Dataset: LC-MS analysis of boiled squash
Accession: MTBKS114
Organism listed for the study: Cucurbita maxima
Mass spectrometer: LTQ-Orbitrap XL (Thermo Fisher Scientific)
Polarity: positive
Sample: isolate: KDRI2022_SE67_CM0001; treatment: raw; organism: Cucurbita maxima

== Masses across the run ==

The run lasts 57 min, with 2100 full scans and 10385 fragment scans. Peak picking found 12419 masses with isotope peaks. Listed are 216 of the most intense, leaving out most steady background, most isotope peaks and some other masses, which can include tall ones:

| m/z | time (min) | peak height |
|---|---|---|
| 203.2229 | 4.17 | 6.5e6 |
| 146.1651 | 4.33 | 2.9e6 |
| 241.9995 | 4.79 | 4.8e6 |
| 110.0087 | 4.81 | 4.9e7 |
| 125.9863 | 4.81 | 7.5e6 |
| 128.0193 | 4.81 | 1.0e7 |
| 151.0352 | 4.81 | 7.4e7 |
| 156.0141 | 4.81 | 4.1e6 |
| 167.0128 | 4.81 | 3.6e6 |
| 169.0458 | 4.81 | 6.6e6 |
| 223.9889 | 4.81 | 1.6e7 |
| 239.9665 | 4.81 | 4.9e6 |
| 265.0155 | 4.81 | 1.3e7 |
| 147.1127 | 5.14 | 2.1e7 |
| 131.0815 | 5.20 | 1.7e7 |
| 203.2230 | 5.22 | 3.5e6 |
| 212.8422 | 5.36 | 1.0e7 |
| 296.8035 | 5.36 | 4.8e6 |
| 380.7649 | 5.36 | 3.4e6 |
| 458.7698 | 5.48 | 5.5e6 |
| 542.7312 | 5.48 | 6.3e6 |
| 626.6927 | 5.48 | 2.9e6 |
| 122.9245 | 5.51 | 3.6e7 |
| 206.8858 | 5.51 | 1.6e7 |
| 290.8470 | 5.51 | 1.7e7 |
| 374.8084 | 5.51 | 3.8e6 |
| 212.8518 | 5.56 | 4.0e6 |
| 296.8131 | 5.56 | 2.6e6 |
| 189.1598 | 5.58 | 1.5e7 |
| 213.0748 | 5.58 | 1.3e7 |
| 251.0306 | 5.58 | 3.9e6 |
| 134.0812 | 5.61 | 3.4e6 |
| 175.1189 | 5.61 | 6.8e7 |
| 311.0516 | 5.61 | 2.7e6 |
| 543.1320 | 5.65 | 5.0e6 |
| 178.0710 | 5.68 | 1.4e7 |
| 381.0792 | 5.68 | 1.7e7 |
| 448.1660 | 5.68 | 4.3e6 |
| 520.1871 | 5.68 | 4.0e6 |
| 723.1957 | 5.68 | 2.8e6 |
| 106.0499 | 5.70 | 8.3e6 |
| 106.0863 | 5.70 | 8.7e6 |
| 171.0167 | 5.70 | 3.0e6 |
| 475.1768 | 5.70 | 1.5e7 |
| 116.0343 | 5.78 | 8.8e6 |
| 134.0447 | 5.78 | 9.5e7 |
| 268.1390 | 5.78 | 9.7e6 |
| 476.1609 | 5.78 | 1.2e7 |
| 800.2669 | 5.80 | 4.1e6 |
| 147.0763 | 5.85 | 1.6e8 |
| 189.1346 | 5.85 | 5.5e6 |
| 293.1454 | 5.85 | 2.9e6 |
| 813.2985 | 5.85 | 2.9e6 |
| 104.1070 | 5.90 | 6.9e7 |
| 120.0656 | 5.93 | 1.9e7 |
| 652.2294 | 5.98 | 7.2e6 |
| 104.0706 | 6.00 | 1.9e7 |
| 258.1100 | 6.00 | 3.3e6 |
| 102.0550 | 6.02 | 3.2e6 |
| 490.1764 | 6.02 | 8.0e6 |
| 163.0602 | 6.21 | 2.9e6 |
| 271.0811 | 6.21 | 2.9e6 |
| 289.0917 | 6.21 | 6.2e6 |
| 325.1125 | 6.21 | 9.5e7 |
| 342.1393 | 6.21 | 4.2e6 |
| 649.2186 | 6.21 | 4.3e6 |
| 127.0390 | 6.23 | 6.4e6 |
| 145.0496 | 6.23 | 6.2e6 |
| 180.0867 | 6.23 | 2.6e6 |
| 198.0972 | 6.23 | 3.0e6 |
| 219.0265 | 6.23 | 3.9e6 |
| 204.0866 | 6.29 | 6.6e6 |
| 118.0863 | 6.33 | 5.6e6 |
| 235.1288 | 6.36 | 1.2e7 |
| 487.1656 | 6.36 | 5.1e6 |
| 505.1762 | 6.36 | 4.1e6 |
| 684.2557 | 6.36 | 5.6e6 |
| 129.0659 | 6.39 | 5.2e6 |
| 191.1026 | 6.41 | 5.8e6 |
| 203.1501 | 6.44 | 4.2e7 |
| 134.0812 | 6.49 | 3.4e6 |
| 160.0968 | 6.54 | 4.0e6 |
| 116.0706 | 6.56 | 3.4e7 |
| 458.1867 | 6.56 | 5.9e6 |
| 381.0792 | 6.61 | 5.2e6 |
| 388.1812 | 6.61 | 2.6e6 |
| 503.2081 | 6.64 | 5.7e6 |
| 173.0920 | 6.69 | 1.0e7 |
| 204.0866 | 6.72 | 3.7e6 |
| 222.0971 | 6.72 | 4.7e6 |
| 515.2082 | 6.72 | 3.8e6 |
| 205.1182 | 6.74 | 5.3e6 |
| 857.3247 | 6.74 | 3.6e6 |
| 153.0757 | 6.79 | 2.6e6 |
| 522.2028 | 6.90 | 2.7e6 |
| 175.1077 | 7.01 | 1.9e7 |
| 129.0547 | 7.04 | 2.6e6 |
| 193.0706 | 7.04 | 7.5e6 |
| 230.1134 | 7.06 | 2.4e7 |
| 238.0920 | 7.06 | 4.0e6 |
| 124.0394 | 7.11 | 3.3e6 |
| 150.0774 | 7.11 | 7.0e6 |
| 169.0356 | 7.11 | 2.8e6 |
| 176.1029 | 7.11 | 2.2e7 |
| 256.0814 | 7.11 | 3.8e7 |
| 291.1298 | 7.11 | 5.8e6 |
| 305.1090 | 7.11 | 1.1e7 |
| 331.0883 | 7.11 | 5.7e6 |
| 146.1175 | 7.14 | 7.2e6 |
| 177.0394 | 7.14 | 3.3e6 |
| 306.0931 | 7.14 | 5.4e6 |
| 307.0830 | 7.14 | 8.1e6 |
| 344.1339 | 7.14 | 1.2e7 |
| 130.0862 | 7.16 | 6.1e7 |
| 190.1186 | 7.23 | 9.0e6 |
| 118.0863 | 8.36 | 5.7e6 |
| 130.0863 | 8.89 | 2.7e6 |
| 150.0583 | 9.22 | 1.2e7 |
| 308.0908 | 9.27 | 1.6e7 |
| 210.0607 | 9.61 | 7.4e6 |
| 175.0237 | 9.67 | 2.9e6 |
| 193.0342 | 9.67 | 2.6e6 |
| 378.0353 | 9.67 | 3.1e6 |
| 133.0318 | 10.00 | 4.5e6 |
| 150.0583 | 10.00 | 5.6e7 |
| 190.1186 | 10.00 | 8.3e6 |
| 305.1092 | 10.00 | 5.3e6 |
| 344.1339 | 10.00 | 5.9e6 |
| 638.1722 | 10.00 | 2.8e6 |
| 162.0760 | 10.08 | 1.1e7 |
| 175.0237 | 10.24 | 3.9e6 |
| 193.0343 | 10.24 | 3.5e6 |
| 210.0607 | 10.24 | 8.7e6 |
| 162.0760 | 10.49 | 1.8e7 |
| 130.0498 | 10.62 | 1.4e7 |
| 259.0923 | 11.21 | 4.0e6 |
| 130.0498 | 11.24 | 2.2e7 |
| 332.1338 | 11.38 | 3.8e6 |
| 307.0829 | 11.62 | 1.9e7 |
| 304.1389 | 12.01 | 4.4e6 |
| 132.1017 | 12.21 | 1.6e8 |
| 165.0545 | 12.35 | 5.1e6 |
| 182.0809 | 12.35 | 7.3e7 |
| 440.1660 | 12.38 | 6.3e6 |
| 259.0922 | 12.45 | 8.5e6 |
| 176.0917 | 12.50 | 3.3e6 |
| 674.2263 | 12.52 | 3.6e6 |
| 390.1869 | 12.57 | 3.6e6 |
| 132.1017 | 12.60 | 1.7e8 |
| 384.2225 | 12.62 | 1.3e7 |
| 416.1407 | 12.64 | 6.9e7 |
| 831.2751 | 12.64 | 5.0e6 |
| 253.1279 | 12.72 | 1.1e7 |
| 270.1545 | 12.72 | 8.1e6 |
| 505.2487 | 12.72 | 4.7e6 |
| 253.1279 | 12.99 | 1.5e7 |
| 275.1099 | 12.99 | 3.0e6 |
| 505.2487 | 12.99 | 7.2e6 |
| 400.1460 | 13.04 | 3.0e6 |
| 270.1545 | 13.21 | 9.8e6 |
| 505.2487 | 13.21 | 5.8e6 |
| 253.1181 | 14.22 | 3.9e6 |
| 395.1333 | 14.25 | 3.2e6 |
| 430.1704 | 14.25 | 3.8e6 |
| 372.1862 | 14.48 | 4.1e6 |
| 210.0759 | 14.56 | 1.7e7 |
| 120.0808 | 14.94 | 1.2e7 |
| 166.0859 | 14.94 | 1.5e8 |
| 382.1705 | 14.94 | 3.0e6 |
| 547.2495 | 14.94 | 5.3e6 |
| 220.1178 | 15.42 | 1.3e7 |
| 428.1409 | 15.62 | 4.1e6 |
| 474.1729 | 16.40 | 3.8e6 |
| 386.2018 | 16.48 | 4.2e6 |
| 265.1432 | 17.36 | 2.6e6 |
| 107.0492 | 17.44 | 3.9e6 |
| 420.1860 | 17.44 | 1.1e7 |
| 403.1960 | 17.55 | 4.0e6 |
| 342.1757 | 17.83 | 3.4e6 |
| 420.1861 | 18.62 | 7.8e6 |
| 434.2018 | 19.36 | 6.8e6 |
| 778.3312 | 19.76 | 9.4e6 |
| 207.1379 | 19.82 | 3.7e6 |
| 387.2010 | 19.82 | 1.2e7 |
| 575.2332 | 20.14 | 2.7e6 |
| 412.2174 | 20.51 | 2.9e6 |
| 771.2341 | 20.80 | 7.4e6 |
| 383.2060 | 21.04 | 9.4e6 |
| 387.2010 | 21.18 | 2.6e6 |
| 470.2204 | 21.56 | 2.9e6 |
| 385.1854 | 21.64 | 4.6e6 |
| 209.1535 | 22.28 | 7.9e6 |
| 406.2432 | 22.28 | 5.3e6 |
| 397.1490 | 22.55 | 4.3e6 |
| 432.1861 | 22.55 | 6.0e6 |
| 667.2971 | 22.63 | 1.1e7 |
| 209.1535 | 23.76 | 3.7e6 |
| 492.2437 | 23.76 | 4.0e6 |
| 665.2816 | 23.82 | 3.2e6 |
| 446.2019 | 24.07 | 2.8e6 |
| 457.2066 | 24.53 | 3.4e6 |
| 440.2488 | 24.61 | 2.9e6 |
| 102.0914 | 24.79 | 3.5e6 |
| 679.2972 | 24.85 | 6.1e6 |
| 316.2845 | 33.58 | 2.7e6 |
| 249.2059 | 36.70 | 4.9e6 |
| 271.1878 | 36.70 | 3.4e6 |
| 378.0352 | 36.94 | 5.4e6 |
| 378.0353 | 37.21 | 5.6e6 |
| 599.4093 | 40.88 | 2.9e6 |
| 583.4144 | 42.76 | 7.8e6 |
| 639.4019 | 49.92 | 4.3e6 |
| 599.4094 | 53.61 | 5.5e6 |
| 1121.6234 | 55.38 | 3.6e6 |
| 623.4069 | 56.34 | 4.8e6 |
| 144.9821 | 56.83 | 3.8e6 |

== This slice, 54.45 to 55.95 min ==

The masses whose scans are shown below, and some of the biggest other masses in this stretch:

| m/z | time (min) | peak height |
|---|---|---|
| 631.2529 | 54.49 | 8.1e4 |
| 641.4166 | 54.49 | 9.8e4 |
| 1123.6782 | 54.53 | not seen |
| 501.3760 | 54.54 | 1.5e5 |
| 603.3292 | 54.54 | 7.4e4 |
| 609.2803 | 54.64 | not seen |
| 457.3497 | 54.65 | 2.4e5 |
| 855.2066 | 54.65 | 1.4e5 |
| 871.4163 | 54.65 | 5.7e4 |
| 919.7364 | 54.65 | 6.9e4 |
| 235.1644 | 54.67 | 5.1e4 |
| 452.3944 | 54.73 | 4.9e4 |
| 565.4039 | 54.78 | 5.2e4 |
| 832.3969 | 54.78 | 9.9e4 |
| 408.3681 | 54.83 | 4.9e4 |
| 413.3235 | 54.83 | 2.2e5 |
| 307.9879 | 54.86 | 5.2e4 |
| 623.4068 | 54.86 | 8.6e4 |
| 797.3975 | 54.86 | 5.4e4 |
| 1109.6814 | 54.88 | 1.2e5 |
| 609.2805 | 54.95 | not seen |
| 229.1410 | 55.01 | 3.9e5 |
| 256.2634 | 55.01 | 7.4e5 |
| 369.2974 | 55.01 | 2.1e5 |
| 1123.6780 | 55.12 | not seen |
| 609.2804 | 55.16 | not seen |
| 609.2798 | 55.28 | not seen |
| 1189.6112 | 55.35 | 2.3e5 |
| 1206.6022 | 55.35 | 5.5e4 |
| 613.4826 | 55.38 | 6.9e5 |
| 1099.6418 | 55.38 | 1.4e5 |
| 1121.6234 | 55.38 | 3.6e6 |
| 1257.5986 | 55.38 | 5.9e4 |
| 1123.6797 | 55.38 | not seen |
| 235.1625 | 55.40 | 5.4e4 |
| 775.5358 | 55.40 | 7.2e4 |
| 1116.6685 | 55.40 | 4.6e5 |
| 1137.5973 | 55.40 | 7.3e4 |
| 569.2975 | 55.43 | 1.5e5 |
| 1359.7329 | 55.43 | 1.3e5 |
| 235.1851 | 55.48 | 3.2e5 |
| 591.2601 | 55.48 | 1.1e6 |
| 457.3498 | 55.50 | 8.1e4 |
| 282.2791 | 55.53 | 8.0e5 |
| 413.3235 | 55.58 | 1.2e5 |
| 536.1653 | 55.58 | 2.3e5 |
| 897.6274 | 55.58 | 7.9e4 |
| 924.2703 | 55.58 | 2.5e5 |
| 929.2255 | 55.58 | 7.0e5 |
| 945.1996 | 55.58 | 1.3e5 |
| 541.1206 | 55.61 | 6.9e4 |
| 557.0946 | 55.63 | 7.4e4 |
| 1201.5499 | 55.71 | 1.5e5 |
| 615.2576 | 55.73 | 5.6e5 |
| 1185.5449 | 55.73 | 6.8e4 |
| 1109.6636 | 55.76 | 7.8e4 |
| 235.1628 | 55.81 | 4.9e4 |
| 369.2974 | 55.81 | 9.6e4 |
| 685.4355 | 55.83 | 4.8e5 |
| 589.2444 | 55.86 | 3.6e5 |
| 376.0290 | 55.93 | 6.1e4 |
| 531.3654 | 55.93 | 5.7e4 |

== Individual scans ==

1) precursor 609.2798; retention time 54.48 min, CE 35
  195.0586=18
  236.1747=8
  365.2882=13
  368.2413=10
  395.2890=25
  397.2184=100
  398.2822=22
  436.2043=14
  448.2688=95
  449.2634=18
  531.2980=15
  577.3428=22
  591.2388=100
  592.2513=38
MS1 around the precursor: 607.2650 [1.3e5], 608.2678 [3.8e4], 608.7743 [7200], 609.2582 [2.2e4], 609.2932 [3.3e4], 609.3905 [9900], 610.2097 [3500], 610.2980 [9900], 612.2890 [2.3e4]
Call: Tentative composition C33H41N2O9+.

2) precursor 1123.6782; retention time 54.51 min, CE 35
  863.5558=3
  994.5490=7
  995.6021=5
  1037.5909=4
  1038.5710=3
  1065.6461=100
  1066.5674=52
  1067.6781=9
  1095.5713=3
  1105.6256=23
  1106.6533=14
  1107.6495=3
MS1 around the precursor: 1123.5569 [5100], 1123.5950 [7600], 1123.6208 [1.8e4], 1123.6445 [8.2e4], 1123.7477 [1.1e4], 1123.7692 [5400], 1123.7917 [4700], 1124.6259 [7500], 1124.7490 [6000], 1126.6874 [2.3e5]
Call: Tentative composition C60H92N8NaO11+. This scan alone may not settle the call.

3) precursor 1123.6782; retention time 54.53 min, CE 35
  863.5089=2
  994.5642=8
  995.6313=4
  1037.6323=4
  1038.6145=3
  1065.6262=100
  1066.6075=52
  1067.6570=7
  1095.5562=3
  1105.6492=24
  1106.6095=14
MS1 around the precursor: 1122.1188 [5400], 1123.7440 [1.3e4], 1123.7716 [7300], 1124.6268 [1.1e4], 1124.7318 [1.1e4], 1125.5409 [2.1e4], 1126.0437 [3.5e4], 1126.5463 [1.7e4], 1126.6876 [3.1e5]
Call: Tentatively Aureobasidin A, CCC(C)C1NC(=O)C2CCCN2C(=O)C(Cc2ccccc2)N(C)C(=O)C(Cc2ccccc2)NC(=O)C(C(C)C)N(C)C(=O)C(C(C)CC)OC(=O)C(C(C)(C)O)N(C)C(=O)C(CC(C)C)NC(=O)C(C(C)C)N(C)C1=O or a related isomer (C60H92N8O11, [M+Na]+). Confidence 0.59.

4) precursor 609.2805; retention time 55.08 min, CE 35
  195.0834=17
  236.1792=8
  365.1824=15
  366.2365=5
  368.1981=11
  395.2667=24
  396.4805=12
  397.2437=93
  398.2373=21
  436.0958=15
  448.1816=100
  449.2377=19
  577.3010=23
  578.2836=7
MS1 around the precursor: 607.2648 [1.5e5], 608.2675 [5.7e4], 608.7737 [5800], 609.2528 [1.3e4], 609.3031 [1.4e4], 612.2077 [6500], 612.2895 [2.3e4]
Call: Tentative composition C33H41N2O9+. This scan alone may not settle the call.

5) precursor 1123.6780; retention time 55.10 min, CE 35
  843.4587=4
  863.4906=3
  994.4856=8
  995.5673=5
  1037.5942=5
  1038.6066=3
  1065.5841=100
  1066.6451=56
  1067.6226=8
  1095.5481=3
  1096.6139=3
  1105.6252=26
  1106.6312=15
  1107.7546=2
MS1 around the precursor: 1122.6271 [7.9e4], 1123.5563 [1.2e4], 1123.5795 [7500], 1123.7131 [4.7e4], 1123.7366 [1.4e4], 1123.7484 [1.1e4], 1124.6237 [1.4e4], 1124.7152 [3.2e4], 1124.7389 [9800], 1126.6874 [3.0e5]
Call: Tentative composition C60H92N8NaO11+. This scan alone may not settle the call. Some main peaks are unassigned, so the spectrum may be mixed.

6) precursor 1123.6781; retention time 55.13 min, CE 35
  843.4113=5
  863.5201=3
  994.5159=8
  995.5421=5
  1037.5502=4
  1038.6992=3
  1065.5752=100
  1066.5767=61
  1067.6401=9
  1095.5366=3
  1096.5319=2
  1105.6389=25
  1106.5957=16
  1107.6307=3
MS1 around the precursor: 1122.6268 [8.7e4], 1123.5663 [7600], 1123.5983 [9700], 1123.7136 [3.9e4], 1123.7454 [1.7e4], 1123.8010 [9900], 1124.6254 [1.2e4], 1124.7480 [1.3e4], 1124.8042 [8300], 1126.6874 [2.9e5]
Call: Tentative composition C60H92N8NaO11+. This scan alone may not settle the call. Some main peaks are unassigned, so the spectrum may be mixed.

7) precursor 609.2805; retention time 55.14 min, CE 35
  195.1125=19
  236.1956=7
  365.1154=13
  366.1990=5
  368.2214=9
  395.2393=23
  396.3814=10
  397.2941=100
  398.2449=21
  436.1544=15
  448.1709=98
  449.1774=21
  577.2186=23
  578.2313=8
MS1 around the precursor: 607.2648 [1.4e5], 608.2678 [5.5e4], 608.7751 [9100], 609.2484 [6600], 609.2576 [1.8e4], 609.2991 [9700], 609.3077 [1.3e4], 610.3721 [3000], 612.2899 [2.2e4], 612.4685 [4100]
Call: Tentative composition C33H41N2O9+. This scan alone may not settle the call. Confidence 0.82.
Annotated peaks:
- 195.1125 C10H15N2O2+
- 365.1154 C20H17N2O5+
- 368.2214 C23H30NO3+

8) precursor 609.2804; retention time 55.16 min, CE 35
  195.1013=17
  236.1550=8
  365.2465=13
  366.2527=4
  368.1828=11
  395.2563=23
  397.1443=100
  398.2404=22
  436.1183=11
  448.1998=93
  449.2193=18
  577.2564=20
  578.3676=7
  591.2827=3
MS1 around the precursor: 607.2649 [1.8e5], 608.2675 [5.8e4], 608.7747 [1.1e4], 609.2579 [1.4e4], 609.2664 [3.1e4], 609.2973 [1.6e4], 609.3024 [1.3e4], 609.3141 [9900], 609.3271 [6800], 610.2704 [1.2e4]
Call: Tentative composition C33H41N2O9+. This scan alone may not settle the call. Confidence 0.88.
Annotated peaks:
- 195.1013 C11H15O3+
- 577.2564 C32H37N2O8+ loss of CH4O

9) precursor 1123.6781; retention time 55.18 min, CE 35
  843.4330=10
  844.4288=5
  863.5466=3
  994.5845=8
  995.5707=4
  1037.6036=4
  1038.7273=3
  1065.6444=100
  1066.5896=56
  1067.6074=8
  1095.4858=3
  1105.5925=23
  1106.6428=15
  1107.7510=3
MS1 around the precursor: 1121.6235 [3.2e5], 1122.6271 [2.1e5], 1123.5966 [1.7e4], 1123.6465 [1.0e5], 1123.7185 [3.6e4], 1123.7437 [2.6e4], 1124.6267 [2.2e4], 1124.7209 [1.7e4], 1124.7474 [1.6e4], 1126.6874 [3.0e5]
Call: Tentative composition C60H92N8NaO11+. This scan alone may not settle the call.

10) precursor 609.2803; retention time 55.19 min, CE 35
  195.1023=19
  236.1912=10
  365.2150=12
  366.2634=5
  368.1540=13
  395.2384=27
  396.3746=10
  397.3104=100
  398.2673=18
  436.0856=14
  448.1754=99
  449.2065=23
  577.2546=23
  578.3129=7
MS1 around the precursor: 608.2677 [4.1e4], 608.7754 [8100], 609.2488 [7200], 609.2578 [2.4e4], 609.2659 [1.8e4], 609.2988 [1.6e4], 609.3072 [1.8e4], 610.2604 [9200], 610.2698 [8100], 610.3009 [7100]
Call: Composition C33H41N2O9+; not identified further. This scan alone may not settle the call. Confidence 0.92.
Annotated peaks:
- 195.1023 C11H15O3+
- 365.2150 C17H33O8+
- 398.2673 C25H36NO3+
- 448.1754 C26H26NO6+ loss of C7H15NO3
- 449.2065 C26H29N2O5+ loss of C7H12O4
- 577.2546 C32H37N2O8+ loss of CH4O

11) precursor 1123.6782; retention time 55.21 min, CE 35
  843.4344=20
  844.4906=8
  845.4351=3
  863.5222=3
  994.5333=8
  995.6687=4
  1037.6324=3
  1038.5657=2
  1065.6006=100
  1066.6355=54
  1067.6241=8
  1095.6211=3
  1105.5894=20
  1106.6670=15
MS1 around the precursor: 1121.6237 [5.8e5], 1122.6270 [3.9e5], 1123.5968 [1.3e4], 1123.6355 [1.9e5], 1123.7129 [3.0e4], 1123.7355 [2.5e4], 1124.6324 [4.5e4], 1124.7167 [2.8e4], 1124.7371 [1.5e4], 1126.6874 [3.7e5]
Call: Tentatively Aureobasidin A, CCC(C)C1NC(=O)C2CCCN2C(=O)C(Cc2ccccc2)N(C)C(=O)C(Cc2ccccc2)NC(=O)C(C(C)C)N(C)C(=O)C(C(C)CC)OC(=O)C(C(C)(C)O)N(C)C(=O)C(CC(C)C)NC(=O)C(C(C)C)N(C)C1=O or a related isomer (C60H92N8O11, [M+Na]+). This scan alone may not settle the call. Confidence 0.68.
Annotated peaks:
- 994.5333 C52H73N7NaO11+ loss of C8H19N
- 1065.6006 C56H82N8NaO11+ loss of C4H10

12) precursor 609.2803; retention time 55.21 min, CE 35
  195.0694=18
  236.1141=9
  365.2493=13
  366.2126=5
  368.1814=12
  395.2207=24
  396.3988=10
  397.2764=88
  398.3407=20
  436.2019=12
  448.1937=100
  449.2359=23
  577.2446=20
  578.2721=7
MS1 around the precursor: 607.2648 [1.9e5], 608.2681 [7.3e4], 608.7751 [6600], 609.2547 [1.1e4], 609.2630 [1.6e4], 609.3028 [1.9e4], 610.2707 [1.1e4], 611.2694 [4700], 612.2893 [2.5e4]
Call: [M+H]+ of C33H40N2O9; best candidate, uncertain: Reserpine, COC(=O)C1C2CC3c4[nH]c5cc(OC)ccc5c4CCN3CC2CC(OC(=O)c2cc(OC)c(OC)c(OC)c2)C1OC. Confidence 0.62.
Possible structures for C33H40N2O9 [M+H]+ (probability):
- Reserpine, COC(=O)C1C2CC3c4[nH]c5cc(OC)ccc5c4CCN3CC2CC(OC(=O)c2cc(OC)c(OC)c(OC)c2)C1OC 0.62
- Methoserpidine, COC(=O)C1C2CC3c4[nH]c5ccc(OC)cc5c4CCN3CC2CC(OC(=O)c2cc(OC)c(OC)c(OC)c2)C1OC 0.15
- none of these 0.23
Annotated peaks:
- 236.1141 C9H18NO6+
- 365.2493 C25H33O2+
- 366.2126 C16H32NO8+

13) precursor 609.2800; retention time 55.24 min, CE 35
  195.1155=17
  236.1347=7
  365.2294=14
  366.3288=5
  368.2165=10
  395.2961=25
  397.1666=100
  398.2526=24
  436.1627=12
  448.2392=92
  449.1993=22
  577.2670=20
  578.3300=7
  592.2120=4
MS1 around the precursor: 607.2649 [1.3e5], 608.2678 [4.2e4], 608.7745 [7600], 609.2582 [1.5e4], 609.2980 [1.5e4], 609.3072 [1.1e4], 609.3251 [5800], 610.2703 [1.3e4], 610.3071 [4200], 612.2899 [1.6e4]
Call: [M+H]+ of C33H40N2O9; best candidate, uncertain: Reserpine, COC(=O)C1C2CC3c4[nH]c5cc(OC)ccc5c4CCN3CC2CC(OC(=O)c2cc(OC)c(OC)c(OC)c2)C1OC. This scan alone may not settle the call. Confidence 0.55.
Possible structures for C33H40N2O9 [M+H]+ (probability):
- Reserpine, COC(=O)C1C2CC3c4[nH]c5cc(OC)ccc5c4CCN3CC2CC(OC(=O)c2cc(OC)c(OC)c(OC)c2)C1OC 0.55
- Methoserpidine, COC(=O)C1C2CC3c4[nH]c5ccc(OC)cc5c4CCN3CC2CC(OC(=O)c2cc(OC)c(OC)c(OC)c2)C1OC 0.09
- none of these 0.36
Annotated peaks:
- 195.1155 C15H15+
- 397.1666 C23H25O6+

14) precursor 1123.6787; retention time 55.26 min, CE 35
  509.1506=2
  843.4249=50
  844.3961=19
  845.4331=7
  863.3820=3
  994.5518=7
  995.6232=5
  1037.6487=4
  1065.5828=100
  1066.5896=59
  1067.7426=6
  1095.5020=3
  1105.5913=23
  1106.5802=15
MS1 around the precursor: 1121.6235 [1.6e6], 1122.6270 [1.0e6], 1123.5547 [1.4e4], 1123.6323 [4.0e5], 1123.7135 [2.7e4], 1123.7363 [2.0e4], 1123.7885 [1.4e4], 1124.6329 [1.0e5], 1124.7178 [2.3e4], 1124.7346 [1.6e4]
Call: Tentative composition C60H92N8NaO11+. This scan alone may not settle the call. Some main peaks are unassigned, so the spectrum may be mixed.

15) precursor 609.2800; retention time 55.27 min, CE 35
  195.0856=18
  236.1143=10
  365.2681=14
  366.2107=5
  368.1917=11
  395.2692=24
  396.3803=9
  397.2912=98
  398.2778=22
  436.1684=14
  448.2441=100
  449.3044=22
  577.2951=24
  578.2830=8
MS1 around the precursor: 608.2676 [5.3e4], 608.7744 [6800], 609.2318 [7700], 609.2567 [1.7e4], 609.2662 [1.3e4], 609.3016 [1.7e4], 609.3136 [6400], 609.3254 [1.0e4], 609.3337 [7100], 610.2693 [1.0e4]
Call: [M+H]+ of C33H40N2O9; best candidate, uncertain: Reserpine, COC(=O)C1C2CC3c4[nH]c5cc(OC)ccc5c4CCN3CC2CC(OC(=O)c2cc(OC)c(OC)c(OC)c2)C1OC. This scan alone may not settle the call. Confidence 0.57.
Possible structures for C33H40N2O9 [M+H]+ (probability):
- Reserpine, COC(=O)C1C2CC3c4[nH]c5cc(OC)ccc5c4CCN3CC2CC(OC(=O)c2cc(OC)c(OC)c(OC)c2)C1OC 0.57
- Methoserpidine, COC(=O)C1C2CC3c4[nH]c5ccc(OC)cc5c4CCN3CC2CC(OC(=O)c2cc(OC)c(OC)c(OC)c2)C1OC 0.10
- none of these 0.33
Annotated peaks:
- 195.0856 C7H15O6+
- 236.1143 C9H18NO6+
- 366.2107 C16H32NO8+
- 368.1917 C15H30NO9+
- 395.2692 C25H35N2O2+
- 397.2912 C30H37+
- 449.3044 C30H41O3+ loss of C3N2O6

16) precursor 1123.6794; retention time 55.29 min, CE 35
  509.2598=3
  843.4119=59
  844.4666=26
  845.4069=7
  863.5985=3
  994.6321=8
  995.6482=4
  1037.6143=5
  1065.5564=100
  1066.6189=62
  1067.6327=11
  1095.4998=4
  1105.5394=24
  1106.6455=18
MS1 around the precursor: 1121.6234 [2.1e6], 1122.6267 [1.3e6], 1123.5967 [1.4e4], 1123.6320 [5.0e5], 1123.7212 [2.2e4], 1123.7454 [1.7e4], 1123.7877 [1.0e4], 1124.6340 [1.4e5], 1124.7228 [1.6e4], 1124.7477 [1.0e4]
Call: Tentative composition C60H92N8NaO11+. This scan alone may not settle the call. Confidence 0.85.
Annotated peaks:
- 994.6321 C55H85N7NaO8+ loss of C5H7NO3
- 1066.6189 C57H85N7NaO11+ loss of C3H7N
- 1106.6455 C60H89N7NaO11+ loss of NH3

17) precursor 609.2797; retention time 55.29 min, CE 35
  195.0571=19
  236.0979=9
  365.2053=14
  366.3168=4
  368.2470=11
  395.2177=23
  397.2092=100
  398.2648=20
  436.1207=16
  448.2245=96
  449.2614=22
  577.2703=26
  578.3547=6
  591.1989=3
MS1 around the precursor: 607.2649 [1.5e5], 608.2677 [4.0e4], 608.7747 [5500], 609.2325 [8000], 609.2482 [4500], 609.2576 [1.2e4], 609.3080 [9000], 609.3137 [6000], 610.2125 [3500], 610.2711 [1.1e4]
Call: [M+H]+ of C33H40N2O9; best candidate, uncertain: Reserpine, COC(=O)C1C2CC3c4[nH]c5cc(OC)ccc5c4CCN3CC2CC(OC(=O)c2cc(OC)c(OC)c(OC)c2)C1OC. Confidence 0.56.
Possible structures for C33H40N2O9 [M+H]+ (probability):
- Reserpine, COC(=O)C1C2CC3c4[nH]c5cc(OC)ccc5c4CCN3CC2CC(OC(=O)c2cc(OC)c(OC)c(OC)c2)C1OC 0.56
- Methoserpidine, COC(=O)C1C2CC3c4[nH]c5ccc(OC)cc5c4CCN3CC2CC(OC(=O)c2cc(OC)c(OC)c(OC)c2)C1OC 0.18
- none of these 0.26
Annotated peaks:
- 195.0571 C12H7N2O+
- 365.2053 C19H29N2O5+
- 395.2177 C20H31N2O6+

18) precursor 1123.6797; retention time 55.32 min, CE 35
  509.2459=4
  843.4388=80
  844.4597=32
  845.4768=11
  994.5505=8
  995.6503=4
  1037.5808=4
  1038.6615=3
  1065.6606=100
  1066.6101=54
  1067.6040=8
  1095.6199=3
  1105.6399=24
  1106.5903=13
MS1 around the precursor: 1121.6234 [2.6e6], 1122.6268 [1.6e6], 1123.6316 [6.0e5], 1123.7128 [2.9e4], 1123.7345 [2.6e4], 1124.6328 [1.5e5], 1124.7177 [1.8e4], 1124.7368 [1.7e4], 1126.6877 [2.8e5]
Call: Tentatively Aureobasidin A, CCC(C)C1NC(=O)C2CCCN2C(=O)C(Cc2ccccc2)N(C)C(=O)C(Cc2ccccc2)NC(=O)C(C(C)C)N(C)C(=O)C(C(C)CC)OC(=O)C(C(C)(C)O)N(C)C(=O)C(CC(C)C)NC(=O)C(C(C)C)N(C)C1=O or a related isomer (C60H92N8O11, [M+Na]+). This scan alone may not settle the call. Confidence 0.68.
Annotated peaks:
- 994.5505 C54H77N5NaO11+ loss of C6H15N3
- 1065.6606 C59H90N6NaO10+ loss of CH2N2O

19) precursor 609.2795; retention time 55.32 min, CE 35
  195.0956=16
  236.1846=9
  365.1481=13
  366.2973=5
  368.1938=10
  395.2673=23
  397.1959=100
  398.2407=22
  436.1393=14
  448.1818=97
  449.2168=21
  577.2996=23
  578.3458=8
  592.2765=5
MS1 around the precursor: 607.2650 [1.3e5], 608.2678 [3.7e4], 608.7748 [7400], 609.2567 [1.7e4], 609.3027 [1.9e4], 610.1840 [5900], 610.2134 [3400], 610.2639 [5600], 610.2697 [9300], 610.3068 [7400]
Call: [M+H]+ of C33H40N2O9; best candidate, uncertain: Reserpine, COC(=O)C1C2CC3c4[nH]c5cc(OC)ccc5c4CCN3CC2CC(OC(=O)c2cc(OC)c(OC)c(OC)c2)C1OC. This scan alone may not settle the call. Confidence 0.52.
Possible structures for C33H40N2O9 [M+H]+ (probability):
- Reserpine, COC(=O)C1C2CC3c4[nH]c5cc(OC)ccc5c4CCN3CC2CC(OC(=O)c2cc(OC)c(OC)c(OC)c2)C1OC 0.52
- Methoserpidine, COC(=O)C1C2CC3c4[nH]c5ccc(OC)cc5c4CCN3CC2CC(OC(=O)c2cc(OC)c(OC)c(OC)c2)C1OC 0.13
- none of these 0.35
Annotated peaks:
- 195.0956 C6H15N2O5+
- 236.1846 C11H26NO4+
- 365.1481 C21H21N2O4+
- 395.2673 C25H35N2O2+
- 436.1393 C24H22NO7+ loss of C9H19NO2
- 449.2168 C24H33O8+ loss of C9H8N2O

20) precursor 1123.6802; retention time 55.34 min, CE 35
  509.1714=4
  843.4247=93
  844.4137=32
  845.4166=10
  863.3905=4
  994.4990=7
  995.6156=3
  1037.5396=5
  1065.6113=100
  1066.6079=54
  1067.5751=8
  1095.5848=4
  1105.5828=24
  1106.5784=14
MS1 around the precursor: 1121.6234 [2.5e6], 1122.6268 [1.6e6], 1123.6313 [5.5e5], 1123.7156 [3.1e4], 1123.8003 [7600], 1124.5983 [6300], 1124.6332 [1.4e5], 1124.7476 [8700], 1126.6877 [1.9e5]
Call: Tentatively Aureobasidin A, CCC(C)C1NC(=O)C2CCCN2C(=O)C(Cc2ccccc2)N(C)C(=O)C(Cc2ccccc2)NC(=O)C(C(C)C)N(C)C(=O)C(C(C)CC)OC(=O)C(C(C)(C)O)N(C)C(=O)C(CC(C)C)NC(=O)C(C(C)C)N(C)C1=O or a related isomer (C60H92N8O11, [M+Na]+). This scan alone may not settle the call. Confidence 0.68.

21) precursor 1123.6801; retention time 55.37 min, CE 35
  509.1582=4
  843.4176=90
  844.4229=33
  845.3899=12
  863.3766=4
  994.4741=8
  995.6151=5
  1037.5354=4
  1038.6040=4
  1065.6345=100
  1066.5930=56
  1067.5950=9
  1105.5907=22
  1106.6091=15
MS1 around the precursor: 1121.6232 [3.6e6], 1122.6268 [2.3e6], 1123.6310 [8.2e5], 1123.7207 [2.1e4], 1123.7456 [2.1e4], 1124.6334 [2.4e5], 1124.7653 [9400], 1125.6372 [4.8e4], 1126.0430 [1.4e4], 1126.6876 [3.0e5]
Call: [M+Na]+ of C60H92N8O11; probably Aureobasidin A, CCC(C)C1NC(=O)C2CCCN2C(=O)C(Cc2ccccc2)N(C)C(=O)C(Cc2ccccc2)NC(=O)C(C(C)C)N(C)C(=O)C(C(C)CC)OC(=O)C(C(C)(C)O)N(C)C(=O)C(CC(C)C)NC(=O)C(C(C)C)N(C)C1=O or a near isomer. Confidence 0.73.

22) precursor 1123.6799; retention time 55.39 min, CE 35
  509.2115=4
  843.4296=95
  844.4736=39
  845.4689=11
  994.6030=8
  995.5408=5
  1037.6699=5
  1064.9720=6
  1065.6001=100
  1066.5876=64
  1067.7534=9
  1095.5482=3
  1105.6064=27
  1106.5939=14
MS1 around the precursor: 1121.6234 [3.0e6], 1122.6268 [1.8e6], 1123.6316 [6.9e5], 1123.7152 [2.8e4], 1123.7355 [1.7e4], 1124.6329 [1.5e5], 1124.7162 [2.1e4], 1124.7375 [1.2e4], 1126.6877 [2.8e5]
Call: Tentatively Aureobasidin A, CCC(C)C1NC(=O)C2CCCN2C(=O)C(Cc2ccccc2)N(C)C(=O)C(Cc2ccccc2)NC(=O)C(C(C)C)N(C)C(=O)C(C(C)CC)OC(=O)C(C(C)(C)O)N(C)C(=O)C(CC(C)C)NC(=O)C(C(C)C)N(C)C1=O or a related isomer (C60H92N8O11, [M+Na]+). This scan alone may not settle the call. Confidence 0.68.
Annotated peaks:
- 995.5408 C53H76N6NaO11+ loss of C7H16N2
- 1065.6001 C56H82N8NaO11+ loss of C4H10

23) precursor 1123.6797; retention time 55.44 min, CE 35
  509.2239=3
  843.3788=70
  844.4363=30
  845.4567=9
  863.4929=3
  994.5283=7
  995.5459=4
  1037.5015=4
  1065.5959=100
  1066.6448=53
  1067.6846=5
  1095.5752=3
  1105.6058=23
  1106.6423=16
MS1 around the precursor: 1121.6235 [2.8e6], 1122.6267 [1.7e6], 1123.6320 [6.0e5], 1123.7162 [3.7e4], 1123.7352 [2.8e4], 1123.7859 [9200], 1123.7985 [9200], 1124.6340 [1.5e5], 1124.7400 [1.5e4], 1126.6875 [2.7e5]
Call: Tentatively Aureobasidin A, CCC(C)C1NC(=O)C2CCCN2C(=O)C(Cc2ccccc2)N(C)C(=O)C(Cc2ccccc2)NC(=O)C(C(C)C)N(C)C(=O)C(C(C)CC)OC(=O)C(C(C)(C)O)N(C)C(=O)C(CC(C)C)NC(=O)C(C(C)C)N(C)C1=O or a related isomer (C60H92N8O11, [M+Na]+). This scan alone may not settle the call. Confidence 0.67.
Possible structures for C60H92N8O11 [M+Na]+ (probability):
- Aureobasidin A, CCC(C)C1NC(=O)C2CCCN2C(=O)C(Cc2ccccc2)N(C)C(=O)C(Cc2ccccc2)NC(=O)C(C(C)C)N(C)C(=O)C(C(C)CC)OC(=O)C(C(C)(C)O)N(C)C(=O)C(CC(C)C)NC(=O)C(C(C)C)N(C)C1=O 0.14
- none of these 0.86
Annotated peaks:
- 994.5283 C52H73N7NaO11+ loss of C8H19N
- 995.5459 C53H76N6NaO11+ loss of C7H16N2
- 1065.5959 C56H82N8NaO11+ loss of C4H10
- 1066.6448 C59H89N5NaO11+ loss of CH3N3
- 1106.6423 C60H89N7NaO11+ loss of NH3

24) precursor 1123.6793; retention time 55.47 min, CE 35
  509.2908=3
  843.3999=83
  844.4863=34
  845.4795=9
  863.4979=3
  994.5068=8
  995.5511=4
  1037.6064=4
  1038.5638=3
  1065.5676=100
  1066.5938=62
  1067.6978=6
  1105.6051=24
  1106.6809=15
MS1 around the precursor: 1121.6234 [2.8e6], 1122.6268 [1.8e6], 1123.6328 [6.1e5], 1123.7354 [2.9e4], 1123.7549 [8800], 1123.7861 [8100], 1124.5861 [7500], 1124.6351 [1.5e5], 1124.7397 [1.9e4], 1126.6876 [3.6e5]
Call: Tentative composition C60H92N8NaO11+. This scan alone may not settle the call. Some main peaks are unassigned, so the spectrum may be mixed.

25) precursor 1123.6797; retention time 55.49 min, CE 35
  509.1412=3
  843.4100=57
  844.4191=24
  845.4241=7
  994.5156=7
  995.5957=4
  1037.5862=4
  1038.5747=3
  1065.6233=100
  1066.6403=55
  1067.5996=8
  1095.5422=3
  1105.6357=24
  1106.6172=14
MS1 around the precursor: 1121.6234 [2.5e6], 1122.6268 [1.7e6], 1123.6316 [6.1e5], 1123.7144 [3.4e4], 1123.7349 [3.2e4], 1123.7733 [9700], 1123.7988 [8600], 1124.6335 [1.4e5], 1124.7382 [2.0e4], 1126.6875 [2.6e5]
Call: Tentatively Aureobasidin A, CCC(C)C1NC(=O)C2CCCN2C(=O)C(Cc2ccccc2)N(C)C(=O)C(Cc2ccccc2)NC(=O)C(C(C)C)N(C)C(=O)C(C(C)CC)OC(=O)C(C(C)(C)O)N(C)C(=O)C(CC(C)C)NC(=O)C(C(C)C)N(C)C1=O or a related isomer (C60H92N8O11, [M+Na]+). This scan alone may not settle the call. Confidence 0.67.
Possible structures for C60H92N8O11 [M+Na]+ (probability):
- Aureobasidin A, CCC(C)C1NC(=O)C2CCCN2C(=O)C(Cc2ccccc2)N(C)C(=O)C(Cc2ccccc2)NC(=O)C(C(C)C)N(C)C(=O)C(C(C)CC)OC(=O)C(C(C)(C)O)N(C)C(=O)C(CC(C)C)NC(=O)C(C(C)C)N(C)C1=O 0.14
- none of these 0.86
Annotated peaks:
- 1065.6233 C58H86N6NaO11+ loss of C2H6N2
- 1066.6403 C59H89N5NaO11+ loss of CH3N3

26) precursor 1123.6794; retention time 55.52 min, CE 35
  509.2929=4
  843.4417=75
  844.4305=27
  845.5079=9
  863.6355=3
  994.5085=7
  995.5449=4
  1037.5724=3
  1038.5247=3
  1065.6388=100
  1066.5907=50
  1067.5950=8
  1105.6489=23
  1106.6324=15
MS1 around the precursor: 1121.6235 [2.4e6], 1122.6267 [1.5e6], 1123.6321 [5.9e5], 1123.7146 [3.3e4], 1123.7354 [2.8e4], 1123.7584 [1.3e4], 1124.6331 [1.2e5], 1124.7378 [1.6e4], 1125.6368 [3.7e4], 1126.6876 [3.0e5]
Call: Tentative composition C60H92N8NaO11+. This scan alone may not settle the call.

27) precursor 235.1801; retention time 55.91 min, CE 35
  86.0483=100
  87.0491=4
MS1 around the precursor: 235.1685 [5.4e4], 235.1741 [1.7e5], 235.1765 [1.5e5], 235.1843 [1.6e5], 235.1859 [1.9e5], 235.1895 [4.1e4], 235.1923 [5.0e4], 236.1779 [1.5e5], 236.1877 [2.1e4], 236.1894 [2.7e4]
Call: Tentative composition C14H23N2O+. Confidence 0.68.

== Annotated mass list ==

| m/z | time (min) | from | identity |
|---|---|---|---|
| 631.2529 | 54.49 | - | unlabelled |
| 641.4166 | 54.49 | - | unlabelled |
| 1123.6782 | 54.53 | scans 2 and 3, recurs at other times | tentatively Aureobasidin A or an isomer, C60H92N8O11 [M+Na]+ (not in the survey scan, so doubtful) (perhaps background, or a peak's tail) |
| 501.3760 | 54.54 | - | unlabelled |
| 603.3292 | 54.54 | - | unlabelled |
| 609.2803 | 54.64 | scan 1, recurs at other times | tentatively C33H41N2O9+ (not in the survey scan, so doubtful) (perhaps background, or a peak's tail) |
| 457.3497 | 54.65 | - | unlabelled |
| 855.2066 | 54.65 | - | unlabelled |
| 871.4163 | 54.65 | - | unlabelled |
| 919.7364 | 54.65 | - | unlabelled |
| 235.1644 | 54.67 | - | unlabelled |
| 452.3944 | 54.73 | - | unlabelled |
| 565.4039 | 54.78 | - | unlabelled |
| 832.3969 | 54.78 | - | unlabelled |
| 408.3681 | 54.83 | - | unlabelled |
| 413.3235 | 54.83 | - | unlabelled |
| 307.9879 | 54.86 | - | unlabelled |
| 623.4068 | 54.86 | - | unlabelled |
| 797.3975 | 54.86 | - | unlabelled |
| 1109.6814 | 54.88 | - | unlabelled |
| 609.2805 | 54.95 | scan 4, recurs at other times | tentatively C33H41N2O9+ (not in the survey scan, so doubtful) (perhaps background, or a peak's tail) |
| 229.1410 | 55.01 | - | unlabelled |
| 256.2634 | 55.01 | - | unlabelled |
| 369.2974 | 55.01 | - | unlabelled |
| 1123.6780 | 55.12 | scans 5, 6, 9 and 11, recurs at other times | tentatively Aureobasidin A or an isomer, C60H92N8O11 [M+Na]+ (not in the survey scan, so doubtful) (perhaps background, or a peak's tail) |
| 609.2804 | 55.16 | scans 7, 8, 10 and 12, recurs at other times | tentatively Reserpine, C33H40N2O9 [M+H]+, often an added standard (not in the survey scan, so doubtful) (perhaps background, or a peak's tail) |
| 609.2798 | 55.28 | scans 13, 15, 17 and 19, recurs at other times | tentatively Reserpine, C33H40N2O9 [M+H]+, often an added standard (not in the survey scan, so doubtful) (perhaps background, or a peak's tail) |
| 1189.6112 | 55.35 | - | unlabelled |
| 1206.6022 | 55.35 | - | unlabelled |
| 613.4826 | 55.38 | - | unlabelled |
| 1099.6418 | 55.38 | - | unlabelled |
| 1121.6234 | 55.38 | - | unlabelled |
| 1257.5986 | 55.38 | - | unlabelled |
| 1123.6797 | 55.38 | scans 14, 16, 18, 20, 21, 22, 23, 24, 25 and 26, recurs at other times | likely Aureobasidin A or an isomer, C60H92N8O11 [M+Na]+ (not in the survey scan, so doubtful) (perhaps background, or a peak's tail) |
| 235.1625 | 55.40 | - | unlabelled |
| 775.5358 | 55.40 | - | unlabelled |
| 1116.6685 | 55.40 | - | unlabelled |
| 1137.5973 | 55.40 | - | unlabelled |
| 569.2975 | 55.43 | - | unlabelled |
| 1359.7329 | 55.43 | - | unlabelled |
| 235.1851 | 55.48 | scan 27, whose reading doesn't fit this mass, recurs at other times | unlabelled (perhaps background, or a peak's tail) |
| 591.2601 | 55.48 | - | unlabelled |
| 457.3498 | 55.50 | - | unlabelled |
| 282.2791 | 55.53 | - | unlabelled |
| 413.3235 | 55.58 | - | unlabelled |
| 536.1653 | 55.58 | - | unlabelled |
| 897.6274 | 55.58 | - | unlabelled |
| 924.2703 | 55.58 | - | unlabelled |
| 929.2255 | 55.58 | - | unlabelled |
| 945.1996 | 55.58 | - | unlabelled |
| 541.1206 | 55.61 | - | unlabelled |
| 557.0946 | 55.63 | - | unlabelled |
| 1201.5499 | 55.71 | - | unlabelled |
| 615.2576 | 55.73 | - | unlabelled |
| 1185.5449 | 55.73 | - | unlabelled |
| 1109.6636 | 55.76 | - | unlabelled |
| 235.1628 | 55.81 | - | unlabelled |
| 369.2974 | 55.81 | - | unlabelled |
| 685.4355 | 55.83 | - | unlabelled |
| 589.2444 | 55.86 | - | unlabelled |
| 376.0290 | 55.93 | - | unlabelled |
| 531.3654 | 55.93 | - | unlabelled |